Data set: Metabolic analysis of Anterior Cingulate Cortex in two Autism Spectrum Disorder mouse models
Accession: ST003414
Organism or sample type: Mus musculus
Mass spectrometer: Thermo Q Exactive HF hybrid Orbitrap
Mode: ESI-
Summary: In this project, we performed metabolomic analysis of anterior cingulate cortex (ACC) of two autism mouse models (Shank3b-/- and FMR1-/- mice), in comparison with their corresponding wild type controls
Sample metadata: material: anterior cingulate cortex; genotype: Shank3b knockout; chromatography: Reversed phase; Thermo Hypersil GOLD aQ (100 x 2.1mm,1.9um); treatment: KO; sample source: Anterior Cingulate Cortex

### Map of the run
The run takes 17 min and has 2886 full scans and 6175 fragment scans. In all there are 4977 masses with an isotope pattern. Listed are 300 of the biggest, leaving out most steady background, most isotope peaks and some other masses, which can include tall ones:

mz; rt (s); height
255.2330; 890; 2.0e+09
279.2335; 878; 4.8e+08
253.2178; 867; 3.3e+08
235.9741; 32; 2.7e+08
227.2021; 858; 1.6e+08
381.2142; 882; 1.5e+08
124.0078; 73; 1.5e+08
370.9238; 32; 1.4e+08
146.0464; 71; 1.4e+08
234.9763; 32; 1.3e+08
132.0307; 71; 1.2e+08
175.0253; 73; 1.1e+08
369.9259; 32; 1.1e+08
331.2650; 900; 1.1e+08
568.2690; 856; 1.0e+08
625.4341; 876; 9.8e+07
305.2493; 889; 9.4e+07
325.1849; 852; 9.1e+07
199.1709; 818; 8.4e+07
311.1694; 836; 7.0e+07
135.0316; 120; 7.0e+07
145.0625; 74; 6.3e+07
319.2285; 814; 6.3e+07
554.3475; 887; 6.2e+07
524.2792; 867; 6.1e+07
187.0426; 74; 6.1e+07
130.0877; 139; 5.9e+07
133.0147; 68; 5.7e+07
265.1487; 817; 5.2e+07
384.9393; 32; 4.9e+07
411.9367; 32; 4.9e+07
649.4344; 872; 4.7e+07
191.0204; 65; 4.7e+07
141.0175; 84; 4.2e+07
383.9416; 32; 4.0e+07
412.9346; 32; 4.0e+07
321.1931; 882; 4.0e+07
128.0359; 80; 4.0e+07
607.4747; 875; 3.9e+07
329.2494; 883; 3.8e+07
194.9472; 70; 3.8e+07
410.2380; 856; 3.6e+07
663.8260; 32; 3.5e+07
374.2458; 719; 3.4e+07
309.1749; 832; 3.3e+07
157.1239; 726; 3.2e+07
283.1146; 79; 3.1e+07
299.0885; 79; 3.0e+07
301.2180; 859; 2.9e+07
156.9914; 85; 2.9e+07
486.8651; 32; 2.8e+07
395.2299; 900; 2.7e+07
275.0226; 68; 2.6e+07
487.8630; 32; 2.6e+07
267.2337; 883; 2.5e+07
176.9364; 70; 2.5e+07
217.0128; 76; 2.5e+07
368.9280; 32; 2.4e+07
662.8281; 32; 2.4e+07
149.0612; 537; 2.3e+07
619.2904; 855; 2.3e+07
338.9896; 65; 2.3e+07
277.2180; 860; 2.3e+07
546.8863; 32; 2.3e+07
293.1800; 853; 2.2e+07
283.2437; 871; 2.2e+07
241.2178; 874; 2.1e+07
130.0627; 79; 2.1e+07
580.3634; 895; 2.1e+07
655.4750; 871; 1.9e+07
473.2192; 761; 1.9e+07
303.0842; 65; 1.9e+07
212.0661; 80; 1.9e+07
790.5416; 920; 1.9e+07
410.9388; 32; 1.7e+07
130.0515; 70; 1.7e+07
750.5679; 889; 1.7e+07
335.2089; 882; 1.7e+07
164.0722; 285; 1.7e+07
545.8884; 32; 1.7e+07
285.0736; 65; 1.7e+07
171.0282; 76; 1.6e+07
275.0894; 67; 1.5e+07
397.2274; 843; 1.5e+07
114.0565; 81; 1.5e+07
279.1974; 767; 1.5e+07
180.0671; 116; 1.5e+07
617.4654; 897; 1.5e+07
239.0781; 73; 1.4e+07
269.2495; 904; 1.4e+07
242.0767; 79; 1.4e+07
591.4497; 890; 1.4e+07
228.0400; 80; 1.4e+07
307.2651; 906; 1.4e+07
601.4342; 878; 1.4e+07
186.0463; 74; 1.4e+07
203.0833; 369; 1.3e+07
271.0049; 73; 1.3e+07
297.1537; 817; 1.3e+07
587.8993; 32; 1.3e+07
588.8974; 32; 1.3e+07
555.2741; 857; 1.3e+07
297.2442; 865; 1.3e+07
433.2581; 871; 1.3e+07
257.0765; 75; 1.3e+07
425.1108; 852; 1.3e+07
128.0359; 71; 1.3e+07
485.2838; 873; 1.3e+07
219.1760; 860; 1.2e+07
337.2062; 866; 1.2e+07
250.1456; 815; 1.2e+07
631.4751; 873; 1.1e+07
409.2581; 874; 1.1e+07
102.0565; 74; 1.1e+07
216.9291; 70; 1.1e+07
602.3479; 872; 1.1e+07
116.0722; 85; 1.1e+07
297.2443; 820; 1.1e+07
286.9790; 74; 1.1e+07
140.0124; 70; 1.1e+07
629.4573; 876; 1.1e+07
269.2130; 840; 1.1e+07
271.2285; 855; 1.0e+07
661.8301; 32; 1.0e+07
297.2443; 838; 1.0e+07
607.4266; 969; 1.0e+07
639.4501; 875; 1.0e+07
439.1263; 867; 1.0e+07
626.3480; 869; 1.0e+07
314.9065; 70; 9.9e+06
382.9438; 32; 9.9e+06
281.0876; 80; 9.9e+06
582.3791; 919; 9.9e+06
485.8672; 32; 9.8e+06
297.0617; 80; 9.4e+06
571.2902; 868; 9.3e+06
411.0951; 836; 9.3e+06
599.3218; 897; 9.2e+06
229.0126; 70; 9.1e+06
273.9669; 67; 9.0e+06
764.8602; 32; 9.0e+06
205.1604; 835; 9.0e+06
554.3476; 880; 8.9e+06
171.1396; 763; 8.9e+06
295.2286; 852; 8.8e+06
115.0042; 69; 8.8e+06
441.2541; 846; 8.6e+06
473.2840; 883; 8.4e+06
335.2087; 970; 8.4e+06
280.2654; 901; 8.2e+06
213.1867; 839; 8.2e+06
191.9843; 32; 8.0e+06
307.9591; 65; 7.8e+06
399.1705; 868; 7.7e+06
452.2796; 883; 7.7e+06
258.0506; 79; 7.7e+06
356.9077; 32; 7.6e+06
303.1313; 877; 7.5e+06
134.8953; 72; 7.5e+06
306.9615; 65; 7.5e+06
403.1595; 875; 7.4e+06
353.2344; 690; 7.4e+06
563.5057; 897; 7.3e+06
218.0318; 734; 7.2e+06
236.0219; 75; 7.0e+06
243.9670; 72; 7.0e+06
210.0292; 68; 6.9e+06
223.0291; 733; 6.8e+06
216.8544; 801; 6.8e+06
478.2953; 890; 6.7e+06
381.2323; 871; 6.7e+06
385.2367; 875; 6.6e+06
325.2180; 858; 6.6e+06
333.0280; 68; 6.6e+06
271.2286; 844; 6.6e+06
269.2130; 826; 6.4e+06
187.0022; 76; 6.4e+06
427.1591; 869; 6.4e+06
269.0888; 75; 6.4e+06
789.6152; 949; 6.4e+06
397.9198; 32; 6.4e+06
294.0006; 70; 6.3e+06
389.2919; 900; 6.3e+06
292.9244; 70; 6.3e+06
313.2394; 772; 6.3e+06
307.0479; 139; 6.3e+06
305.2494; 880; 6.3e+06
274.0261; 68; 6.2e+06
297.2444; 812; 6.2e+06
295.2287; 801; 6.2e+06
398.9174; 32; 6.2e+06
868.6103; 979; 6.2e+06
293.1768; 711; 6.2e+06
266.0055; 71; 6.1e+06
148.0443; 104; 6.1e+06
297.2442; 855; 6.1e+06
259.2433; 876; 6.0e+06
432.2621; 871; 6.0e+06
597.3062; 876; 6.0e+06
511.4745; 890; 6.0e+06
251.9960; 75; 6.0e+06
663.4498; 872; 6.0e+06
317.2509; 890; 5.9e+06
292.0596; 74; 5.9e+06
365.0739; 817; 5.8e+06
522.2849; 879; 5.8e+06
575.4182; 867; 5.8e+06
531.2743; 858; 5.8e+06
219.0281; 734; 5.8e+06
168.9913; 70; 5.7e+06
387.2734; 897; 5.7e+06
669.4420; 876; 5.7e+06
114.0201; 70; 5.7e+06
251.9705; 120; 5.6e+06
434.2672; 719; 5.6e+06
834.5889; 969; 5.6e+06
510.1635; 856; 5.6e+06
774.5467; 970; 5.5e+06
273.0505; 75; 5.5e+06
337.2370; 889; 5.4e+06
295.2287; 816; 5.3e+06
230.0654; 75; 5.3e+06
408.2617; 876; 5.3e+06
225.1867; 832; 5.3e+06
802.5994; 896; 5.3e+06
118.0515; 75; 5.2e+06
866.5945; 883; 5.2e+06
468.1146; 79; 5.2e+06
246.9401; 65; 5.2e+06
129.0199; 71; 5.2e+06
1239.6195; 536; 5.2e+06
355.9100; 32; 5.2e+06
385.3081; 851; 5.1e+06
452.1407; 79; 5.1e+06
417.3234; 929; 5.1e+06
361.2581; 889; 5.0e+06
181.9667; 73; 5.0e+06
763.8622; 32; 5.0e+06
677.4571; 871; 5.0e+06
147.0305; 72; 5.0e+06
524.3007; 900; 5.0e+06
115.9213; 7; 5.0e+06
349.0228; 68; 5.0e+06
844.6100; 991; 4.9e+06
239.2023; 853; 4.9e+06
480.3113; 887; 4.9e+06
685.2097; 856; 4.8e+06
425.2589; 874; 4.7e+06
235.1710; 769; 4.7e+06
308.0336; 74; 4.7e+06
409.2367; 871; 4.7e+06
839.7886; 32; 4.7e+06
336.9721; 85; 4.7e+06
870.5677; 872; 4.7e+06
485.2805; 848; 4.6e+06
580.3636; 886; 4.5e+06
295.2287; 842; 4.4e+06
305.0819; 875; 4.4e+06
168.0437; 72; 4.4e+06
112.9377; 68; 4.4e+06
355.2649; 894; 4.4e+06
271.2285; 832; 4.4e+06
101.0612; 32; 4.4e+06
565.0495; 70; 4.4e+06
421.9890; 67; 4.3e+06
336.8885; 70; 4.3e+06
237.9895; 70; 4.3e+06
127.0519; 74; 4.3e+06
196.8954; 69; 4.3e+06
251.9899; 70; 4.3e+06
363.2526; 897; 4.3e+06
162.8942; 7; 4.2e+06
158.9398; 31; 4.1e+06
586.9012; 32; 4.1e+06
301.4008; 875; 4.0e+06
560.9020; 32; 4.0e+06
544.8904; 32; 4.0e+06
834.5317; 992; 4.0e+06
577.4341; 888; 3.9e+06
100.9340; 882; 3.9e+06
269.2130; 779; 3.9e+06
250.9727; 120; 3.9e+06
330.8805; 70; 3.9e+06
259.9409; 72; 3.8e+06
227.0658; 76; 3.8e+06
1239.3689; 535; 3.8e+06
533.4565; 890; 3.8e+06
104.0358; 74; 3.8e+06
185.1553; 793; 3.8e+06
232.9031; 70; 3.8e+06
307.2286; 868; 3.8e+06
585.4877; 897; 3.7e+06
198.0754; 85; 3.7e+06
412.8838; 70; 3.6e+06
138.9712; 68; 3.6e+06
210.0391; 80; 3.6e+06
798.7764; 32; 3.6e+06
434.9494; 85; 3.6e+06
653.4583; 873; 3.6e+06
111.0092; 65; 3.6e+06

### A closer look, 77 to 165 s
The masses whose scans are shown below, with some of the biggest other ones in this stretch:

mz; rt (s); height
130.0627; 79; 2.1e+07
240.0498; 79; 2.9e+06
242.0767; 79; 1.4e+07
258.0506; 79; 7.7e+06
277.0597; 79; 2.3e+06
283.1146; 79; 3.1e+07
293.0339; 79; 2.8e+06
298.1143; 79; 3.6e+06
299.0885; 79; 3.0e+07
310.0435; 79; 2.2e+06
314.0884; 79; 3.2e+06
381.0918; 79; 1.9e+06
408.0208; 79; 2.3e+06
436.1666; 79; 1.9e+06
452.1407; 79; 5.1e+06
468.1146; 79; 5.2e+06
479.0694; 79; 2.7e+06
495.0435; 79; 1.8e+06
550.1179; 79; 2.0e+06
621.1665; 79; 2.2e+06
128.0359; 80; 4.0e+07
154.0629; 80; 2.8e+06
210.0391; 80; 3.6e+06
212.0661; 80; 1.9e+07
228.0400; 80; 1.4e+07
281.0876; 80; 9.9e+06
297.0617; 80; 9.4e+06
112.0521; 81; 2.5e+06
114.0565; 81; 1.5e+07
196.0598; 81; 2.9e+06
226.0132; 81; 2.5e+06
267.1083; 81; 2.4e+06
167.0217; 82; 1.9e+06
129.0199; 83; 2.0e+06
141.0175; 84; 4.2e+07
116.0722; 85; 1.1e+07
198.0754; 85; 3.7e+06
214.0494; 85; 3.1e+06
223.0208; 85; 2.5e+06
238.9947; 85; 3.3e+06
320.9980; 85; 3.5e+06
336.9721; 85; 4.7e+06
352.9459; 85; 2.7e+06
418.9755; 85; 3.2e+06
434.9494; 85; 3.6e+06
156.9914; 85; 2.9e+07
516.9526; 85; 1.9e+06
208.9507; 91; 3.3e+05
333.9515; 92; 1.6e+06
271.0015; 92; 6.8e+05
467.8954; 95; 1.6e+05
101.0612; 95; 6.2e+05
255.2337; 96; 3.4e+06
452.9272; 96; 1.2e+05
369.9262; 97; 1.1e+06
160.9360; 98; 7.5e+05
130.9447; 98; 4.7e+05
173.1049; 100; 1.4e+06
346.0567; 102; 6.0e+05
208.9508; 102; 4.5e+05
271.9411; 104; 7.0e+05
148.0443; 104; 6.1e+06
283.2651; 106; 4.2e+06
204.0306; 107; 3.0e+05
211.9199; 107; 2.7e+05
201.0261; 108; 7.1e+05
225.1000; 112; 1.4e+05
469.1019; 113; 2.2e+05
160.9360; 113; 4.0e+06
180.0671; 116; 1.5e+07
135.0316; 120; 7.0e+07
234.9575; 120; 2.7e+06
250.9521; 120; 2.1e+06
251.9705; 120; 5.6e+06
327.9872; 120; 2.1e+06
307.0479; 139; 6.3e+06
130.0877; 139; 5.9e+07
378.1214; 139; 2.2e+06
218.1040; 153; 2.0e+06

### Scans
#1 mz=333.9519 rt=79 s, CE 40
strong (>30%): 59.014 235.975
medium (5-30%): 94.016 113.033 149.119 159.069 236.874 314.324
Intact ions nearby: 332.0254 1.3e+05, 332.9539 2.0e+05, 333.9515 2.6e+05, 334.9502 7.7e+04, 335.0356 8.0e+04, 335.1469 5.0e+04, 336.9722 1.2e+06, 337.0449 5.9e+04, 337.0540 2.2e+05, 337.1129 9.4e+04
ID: Likely salt cluster ion: C6H11NO8PK2-. This scan alone may not settle the call. (p = 0.94)

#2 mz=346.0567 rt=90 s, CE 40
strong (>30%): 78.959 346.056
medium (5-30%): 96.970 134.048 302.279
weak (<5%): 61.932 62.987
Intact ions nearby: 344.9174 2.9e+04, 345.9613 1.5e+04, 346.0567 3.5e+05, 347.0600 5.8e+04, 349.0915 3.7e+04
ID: Likely adenosine 5'-monophosphate, Nc1ncnc2c1ncn2C1OC(COP(=O)(O)O)C(O)C1O (C10H14N5O7P, [M-H]-). (p = 0.85). Class: Purine nucleotides.
Ranked candidates for C10H14N5O7P [M-H]-:
- adenosine 5'-monophosphate, Nc1ncnc2c1ncn2C1OC(COP(=O)(O)O)C(O)C1O 0.85
- other 0.15
Peak assignments:
- 78.959: O3P- metaphosphate
- 96.970: H2O4P- dihydrogen phosphate
- 134.048: C5H4N5- deprotonated adenine
- 346.056: precursor

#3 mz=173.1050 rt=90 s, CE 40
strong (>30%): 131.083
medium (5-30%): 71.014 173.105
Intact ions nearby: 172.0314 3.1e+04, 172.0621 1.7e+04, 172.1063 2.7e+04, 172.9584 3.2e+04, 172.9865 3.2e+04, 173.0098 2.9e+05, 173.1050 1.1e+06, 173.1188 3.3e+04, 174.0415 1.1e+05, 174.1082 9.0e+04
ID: Composition C6H13N4O2-; not identified further. (p = 1.00). Class: Carboxylic acids and derivatives.
Peak assignments:
- 71.014: C3H3O2-
- 131.083: C5H11N2O2- loss of CH2N2
- 173.105: precursor

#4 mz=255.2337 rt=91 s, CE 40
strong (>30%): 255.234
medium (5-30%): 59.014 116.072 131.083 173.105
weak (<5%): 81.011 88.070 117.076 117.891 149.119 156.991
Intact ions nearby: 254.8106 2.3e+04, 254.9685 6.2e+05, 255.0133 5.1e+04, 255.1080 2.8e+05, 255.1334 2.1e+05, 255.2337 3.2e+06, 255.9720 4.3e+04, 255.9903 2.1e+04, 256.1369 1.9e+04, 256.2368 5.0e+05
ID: C16H31O2-; most likely C16H32O2 as [M-H]-. No structure assigned.

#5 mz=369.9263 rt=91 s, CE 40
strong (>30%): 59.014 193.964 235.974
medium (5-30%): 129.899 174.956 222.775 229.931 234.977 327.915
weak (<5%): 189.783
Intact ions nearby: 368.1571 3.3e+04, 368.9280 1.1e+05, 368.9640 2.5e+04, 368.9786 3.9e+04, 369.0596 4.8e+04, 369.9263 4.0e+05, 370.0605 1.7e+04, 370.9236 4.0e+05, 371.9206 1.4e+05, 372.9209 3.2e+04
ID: Reads as inorganic or metal-containing ion. (p = 0.80)

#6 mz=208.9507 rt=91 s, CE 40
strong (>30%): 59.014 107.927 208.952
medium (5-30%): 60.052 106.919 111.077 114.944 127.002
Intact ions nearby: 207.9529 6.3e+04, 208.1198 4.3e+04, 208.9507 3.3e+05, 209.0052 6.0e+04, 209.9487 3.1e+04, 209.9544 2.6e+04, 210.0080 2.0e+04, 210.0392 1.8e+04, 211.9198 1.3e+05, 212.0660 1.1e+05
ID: Reads as inorganic or metal-containing ion. This scan alone may not settle the call. (p = 0.78)

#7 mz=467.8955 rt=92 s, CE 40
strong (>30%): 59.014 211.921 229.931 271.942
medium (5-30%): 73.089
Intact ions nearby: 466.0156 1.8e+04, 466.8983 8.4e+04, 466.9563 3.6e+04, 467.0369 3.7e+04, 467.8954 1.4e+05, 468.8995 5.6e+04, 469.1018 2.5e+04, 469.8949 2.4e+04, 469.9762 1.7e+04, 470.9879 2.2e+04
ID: Reads as inorganic or metal-containing ion. (p = 0.65)

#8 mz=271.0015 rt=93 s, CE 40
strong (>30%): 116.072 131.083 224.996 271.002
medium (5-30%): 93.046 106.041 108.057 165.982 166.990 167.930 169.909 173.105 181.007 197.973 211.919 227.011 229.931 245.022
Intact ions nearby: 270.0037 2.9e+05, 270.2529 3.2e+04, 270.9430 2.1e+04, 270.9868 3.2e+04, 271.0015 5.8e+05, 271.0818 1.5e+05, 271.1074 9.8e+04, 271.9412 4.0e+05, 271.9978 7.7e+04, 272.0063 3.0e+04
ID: Losses from the precursor: CO2 to 227.011, CH2O2 to 224.996. No confident formula. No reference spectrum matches.

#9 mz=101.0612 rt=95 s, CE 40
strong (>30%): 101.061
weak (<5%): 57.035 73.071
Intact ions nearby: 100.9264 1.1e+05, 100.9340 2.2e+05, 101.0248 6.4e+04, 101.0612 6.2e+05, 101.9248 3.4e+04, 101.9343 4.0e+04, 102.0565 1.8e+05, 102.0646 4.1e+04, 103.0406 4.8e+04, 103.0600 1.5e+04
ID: C5H9O2-; most likely C5H10O2 as [M-H]-. No structure assigned. This scan alone may not settle the call. (p = 0.92).
Ranked candidates for C5H10O2 [M-H]-:
- Pivalic acid, CC(C)(C)C(=O)O 0.28
- isovalerate, CC(C)CC(=O)O 0.15
- 2-methylbutanoate, CCC(C)C(=O)O 0.12
- other 0.45
Peak assignments:
- 57.035: C3H5O- loss of C2H4O
- 101.061: precursor

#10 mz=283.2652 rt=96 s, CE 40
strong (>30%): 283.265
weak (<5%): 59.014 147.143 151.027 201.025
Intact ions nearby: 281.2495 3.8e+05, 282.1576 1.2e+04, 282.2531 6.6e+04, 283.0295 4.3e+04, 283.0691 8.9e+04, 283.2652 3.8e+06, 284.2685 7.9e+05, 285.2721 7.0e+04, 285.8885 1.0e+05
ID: C18H35O2-; most likely C18H36O2 as [M-H]-. No structure assigned.

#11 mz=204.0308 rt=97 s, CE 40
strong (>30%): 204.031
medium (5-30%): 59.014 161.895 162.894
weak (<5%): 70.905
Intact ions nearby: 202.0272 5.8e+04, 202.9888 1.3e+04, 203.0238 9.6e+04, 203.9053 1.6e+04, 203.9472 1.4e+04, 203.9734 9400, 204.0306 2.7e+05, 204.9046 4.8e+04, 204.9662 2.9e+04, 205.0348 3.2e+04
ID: Reads as inorganic or metal-containing ion. (p = 0.80)

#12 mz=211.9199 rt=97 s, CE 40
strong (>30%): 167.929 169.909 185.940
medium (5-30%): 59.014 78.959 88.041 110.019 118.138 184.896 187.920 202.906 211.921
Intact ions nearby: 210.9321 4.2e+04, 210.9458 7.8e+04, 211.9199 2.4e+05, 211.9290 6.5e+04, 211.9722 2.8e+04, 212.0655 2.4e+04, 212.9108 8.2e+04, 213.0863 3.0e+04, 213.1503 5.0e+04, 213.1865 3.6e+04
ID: Reads as inorganic or metal-containing ion. (p = 0.80)

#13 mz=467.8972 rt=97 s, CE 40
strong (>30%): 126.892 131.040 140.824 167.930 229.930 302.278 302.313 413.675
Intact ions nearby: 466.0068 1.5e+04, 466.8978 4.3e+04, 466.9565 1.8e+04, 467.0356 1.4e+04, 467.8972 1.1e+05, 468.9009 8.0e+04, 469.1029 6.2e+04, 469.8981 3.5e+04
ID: Reads as inorganic or metal-containing ion. This scan alone may not settle the call. (p = 0.63)

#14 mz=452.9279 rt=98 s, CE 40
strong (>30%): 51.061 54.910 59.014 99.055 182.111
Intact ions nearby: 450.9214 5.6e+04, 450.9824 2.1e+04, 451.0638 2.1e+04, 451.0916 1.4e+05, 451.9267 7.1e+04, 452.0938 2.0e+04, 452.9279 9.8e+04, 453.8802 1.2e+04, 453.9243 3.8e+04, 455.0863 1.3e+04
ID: Best ion formula, uncertain: C20H9Cl4O4-. This scan alone may not settle the call. Some main peaks are unassigned, so the spectrum may be mixed.

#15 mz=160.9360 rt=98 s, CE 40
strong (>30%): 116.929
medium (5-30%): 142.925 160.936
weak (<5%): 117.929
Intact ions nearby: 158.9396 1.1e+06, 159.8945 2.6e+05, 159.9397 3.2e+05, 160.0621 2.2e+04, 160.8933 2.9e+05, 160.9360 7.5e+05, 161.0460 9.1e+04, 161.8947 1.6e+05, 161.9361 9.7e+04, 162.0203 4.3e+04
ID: Reads as inorganic or metal-containing ion. (p = 0.80)

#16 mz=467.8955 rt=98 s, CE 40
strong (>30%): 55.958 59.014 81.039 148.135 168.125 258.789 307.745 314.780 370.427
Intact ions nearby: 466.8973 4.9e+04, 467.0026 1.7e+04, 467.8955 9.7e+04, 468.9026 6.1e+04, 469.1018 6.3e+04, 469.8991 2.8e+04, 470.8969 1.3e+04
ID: Reads as inorganic or metal-containing ion. This scan alone may not settle the call. (p = 0.78)

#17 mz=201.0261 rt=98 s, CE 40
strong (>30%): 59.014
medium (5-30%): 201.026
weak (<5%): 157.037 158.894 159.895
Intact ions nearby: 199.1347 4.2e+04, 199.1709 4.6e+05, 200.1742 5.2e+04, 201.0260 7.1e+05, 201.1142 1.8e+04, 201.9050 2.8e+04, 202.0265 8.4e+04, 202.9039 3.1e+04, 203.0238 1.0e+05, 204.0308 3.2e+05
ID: Ranked ion formulas (unconfirmed): C5H13O4S2-, score 0.13. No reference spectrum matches.

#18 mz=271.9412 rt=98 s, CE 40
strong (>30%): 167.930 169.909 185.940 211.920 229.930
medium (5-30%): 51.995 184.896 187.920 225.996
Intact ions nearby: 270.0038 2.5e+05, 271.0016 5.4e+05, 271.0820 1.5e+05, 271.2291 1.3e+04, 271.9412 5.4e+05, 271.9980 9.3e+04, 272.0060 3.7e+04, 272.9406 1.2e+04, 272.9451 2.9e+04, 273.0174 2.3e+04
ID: Reads as inorganic or metal-containing ion. (p = 0.80)

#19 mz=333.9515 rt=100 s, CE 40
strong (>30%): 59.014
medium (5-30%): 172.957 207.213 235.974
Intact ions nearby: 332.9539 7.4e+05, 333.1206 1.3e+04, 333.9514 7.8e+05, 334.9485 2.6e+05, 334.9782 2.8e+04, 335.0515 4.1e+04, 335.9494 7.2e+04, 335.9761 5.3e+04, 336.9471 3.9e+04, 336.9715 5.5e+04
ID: Likely salt cluster ion: C6H11NO8PK2-. This scan alone may not settle the call. (p = 0.94)

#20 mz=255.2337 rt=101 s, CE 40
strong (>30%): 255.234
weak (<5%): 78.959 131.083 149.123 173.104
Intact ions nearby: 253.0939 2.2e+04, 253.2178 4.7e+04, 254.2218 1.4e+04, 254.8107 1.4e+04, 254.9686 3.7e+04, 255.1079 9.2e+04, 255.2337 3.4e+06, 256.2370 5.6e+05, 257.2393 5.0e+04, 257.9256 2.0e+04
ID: Best ion formula, uncertain: C16H31O2-.

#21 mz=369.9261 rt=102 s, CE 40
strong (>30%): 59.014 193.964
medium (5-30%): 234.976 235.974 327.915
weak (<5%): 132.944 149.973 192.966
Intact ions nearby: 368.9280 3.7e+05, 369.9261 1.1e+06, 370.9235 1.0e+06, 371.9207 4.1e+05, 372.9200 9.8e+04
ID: Reads as inorganic or metal-containing ion. (p = 0.80)

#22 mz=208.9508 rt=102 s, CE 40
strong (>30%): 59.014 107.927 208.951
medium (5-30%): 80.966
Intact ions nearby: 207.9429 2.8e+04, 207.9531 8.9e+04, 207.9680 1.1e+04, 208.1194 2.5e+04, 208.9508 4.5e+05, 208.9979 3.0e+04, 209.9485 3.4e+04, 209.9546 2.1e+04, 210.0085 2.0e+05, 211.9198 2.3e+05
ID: Reads as inorganic or metal-containing ion. This scan alone may not settle the call. (p = 0.78)

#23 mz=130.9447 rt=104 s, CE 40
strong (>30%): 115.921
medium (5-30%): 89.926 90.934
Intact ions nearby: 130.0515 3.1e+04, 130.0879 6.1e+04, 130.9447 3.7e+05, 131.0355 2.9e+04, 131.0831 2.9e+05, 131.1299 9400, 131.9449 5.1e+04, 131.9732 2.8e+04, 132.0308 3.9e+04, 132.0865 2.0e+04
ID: Reads as inorganic or metal-containing ion. This scan alone may not settle the call. (p = 0.78)

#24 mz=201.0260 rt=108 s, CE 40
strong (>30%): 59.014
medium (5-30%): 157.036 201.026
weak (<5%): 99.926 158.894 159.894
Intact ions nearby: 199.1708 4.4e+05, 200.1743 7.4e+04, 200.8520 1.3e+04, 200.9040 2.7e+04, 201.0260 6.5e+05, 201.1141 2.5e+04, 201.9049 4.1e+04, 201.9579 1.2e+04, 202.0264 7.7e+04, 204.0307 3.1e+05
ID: Ranked ion formulas (unconfirmed): C5H13O4S2-, score 0.08. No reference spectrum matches.

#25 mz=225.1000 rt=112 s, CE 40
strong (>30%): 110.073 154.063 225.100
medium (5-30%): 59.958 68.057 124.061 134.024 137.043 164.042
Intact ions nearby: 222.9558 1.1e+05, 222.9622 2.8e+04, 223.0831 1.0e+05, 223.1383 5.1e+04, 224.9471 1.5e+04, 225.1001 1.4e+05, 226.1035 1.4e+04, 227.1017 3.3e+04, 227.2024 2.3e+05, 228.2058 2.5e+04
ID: Tentatively Carnosine, NCCC(=O)NC(Cc1cnc[nH]1)C(=O)O (C9H14N4O3, [M-H]-). (p = 0.55).
Ranked candidates for C9H14N4O3 [M-H]-:
- Carnosine, NCCC(=O)NC(Cc1cnc[nH]1)C(=O)O 0.55
- Alanylhistidine, CC(N)C(=O)NC(Cc1cnc[nH]1)C(=O)O 0.03
- other 0.42
Peak assignments:
- 110.073: C5H8N3-
- 154.063: C6H8N3O2- loss of C3H5NO
- 225.100: precursor

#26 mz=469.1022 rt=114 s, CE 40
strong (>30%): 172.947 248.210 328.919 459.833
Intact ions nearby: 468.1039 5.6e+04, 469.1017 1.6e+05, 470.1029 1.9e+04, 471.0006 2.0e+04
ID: Reads as inorganic or metal-containing ion. (p = 0.65)

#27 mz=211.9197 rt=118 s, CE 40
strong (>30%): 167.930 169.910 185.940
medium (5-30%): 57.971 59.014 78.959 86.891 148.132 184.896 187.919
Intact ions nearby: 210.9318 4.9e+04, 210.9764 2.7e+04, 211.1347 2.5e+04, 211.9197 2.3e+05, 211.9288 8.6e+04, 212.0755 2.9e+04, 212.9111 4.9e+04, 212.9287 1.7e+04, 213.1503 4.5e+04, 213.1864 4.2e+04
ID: Reads as inorganic or metal-containing ion. (p = 0.80)

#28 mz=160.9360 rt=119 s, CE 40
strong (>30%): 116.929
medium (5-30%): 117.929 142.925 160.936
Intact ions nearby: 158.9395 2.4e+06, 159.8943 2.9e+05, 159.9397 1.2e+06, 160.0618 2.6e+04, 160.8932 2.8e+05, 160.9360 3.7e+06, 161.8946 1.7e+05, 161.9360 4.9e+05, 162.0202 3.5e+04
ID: Reads as inorganic or metal-containing ion. (p = 0.80)

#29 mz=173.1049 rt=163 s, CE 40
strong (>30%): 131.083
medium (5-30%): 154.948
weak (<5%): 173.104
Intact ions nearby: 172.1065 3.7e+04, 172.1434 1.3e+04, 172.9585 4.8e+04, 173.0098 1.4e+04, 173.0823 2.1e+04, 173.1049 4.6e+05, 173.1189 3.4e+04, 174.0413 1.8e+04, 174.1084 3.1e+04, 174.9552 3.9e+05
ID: Tentatively Arginine, NC(N)=NCCCC(N)C(=O)O (C6H14N4O2, [M-H]-). (p = 0.66).
Ranked candidates for C6H14N4O2 [M-H]-:
- Arginine, NC(N)=NCCCC(N)C(=O)O 0.66
- other 0.34
Peak assignments:
- 131.083: C5H11N2O2- loss of CH2N2
- 173.104: precursor

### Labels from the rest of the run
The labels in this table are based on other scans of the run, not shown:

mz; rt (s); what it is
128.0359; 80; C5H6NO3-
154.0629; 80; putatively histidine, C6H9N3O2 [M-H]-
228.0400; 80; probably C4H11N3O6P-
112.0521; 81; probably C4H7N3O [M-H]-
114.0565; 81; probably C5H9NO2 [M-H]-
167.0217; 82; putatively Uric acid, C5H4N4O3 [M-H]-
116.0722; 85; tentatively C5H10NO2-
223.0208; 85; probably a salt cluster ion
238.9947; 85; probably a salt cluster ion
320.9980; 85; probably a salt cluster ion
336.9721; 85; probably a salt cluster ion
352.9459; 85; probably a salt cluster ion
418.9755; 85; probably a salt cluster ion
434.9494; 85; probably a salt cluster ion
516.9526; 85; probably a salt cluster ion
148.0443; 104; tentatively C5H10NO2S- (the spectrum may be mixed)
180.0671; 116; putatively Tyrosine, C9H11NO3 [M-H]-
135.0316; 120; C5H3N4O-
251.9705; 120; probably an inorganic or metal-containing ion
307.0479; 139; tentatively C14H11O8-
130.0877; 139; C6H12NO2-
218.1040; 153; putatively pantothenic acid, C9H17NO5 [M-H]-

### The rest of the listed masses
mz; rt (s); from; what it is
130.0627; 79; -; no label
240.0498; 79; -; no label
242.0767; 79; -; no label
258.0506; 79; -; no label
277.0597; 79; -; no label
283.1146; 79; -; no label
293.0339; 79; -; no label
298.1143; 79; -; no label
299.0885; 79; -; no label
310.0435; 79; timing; probably [M-H+CH3COONa]- of the molecule that gives 228.0400 (C4H12N3O6P)
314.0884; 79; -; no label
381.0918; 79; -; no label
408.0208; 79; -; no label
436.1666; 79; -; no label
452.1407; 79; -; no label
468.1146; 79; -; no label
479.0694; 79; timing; probably [2M+Na-2H]- of the molecule that gives 228.0400 (C4H12N3O6P)
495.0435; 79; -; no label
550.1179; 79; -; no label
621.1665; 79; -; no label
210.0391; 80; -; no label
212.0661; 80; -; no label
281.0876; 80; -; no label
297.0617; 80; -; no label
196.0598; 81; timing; probably [M-H+CH3COONa]- of the molecule that gives 114.0565 (C5H9NO2)
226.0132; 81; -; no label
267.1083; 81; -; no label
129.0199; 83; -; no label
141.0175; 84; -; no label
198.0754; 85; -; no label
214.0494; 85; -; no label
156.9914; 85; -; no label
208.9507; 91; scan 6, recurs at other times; probably an inorganic or metal-containing ion (perhaps background, or a peak's tail)
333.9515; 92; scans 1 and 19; probably a salt cluster ion
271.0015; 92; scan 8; no label
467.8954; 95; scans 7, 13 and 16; probably an inorganic or metal-containing ion
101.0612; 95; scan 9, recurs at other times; probably C5H10O2 [M-H]- (perhaps background, or a peak's tail)
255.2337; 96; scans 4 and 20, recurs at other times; probably C16H32O2 [M-H]- (perhaps background, or a peak's tail)
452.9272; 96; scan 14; tentatively C20H9Cl4O4- (the spectrum may be mixed)
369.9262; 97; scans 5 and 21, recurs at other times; probably an inorganic or metal-containing ion (perhaps background, or a peak's tail)
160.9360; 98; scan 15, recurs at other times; probably an inorganic or metal-containing ion (perhaps background, or a peak's tail)
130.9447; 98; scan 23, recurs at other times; probably an inorganic or metal-containing ion (perhaps background, or a peak's tail)
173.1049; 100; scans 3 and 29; tentatively Arginine, C6H14N4O2 [M-H]-
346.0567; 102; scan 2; likely adenosine 5'-monophosphate, C10H14N5O7P [M-H]-
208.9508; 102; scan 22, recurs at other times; probably an inorganic or metal-containing ion (perhaps background, or a peak's tail)
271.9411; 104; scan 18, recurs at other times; probably an inorganic or metal-containing ion (perhaps background, or a peak's tail)
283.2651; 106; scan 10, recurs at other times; probably C18H36O2 [M-H]- (perhaps background, or a peak's tail)
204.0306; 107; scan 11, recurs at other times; probably an inorganic or metal-containing ion (perhaps background, or a peak's tail)
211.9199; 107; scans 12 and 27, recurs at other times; probably an inorganic or metal-containing ion (perhaps background, or a peak's tail)
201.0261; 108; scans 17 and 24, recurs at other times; no label (perhaps background, or a peak's tail)
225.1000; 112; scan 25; tentatively Carnosine, C9H14N4O3 [M-H]-
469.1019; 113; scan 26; probably an inorganic or metal-containing ion
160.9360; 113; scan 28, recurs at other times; probably an inorganic or metal-containing ion (perhaps background, or a peak's tail)
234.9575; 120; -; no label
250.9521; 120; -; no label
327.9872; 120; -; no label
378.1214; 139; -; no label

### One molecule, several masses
- At 80 s, 3 masses probably come from one molecule, C4H12N3O6P: 228.0400 [M-H]-, 310.0435 [M-H+CH3COONa]- and 479.0694 [2M+Na-2H]-.
- At 81 s, 2 masses probably come from one molecule, C5H9NO2: 114.0565 [M-H]- and 196.0598 [M-H+CH3COONa]-.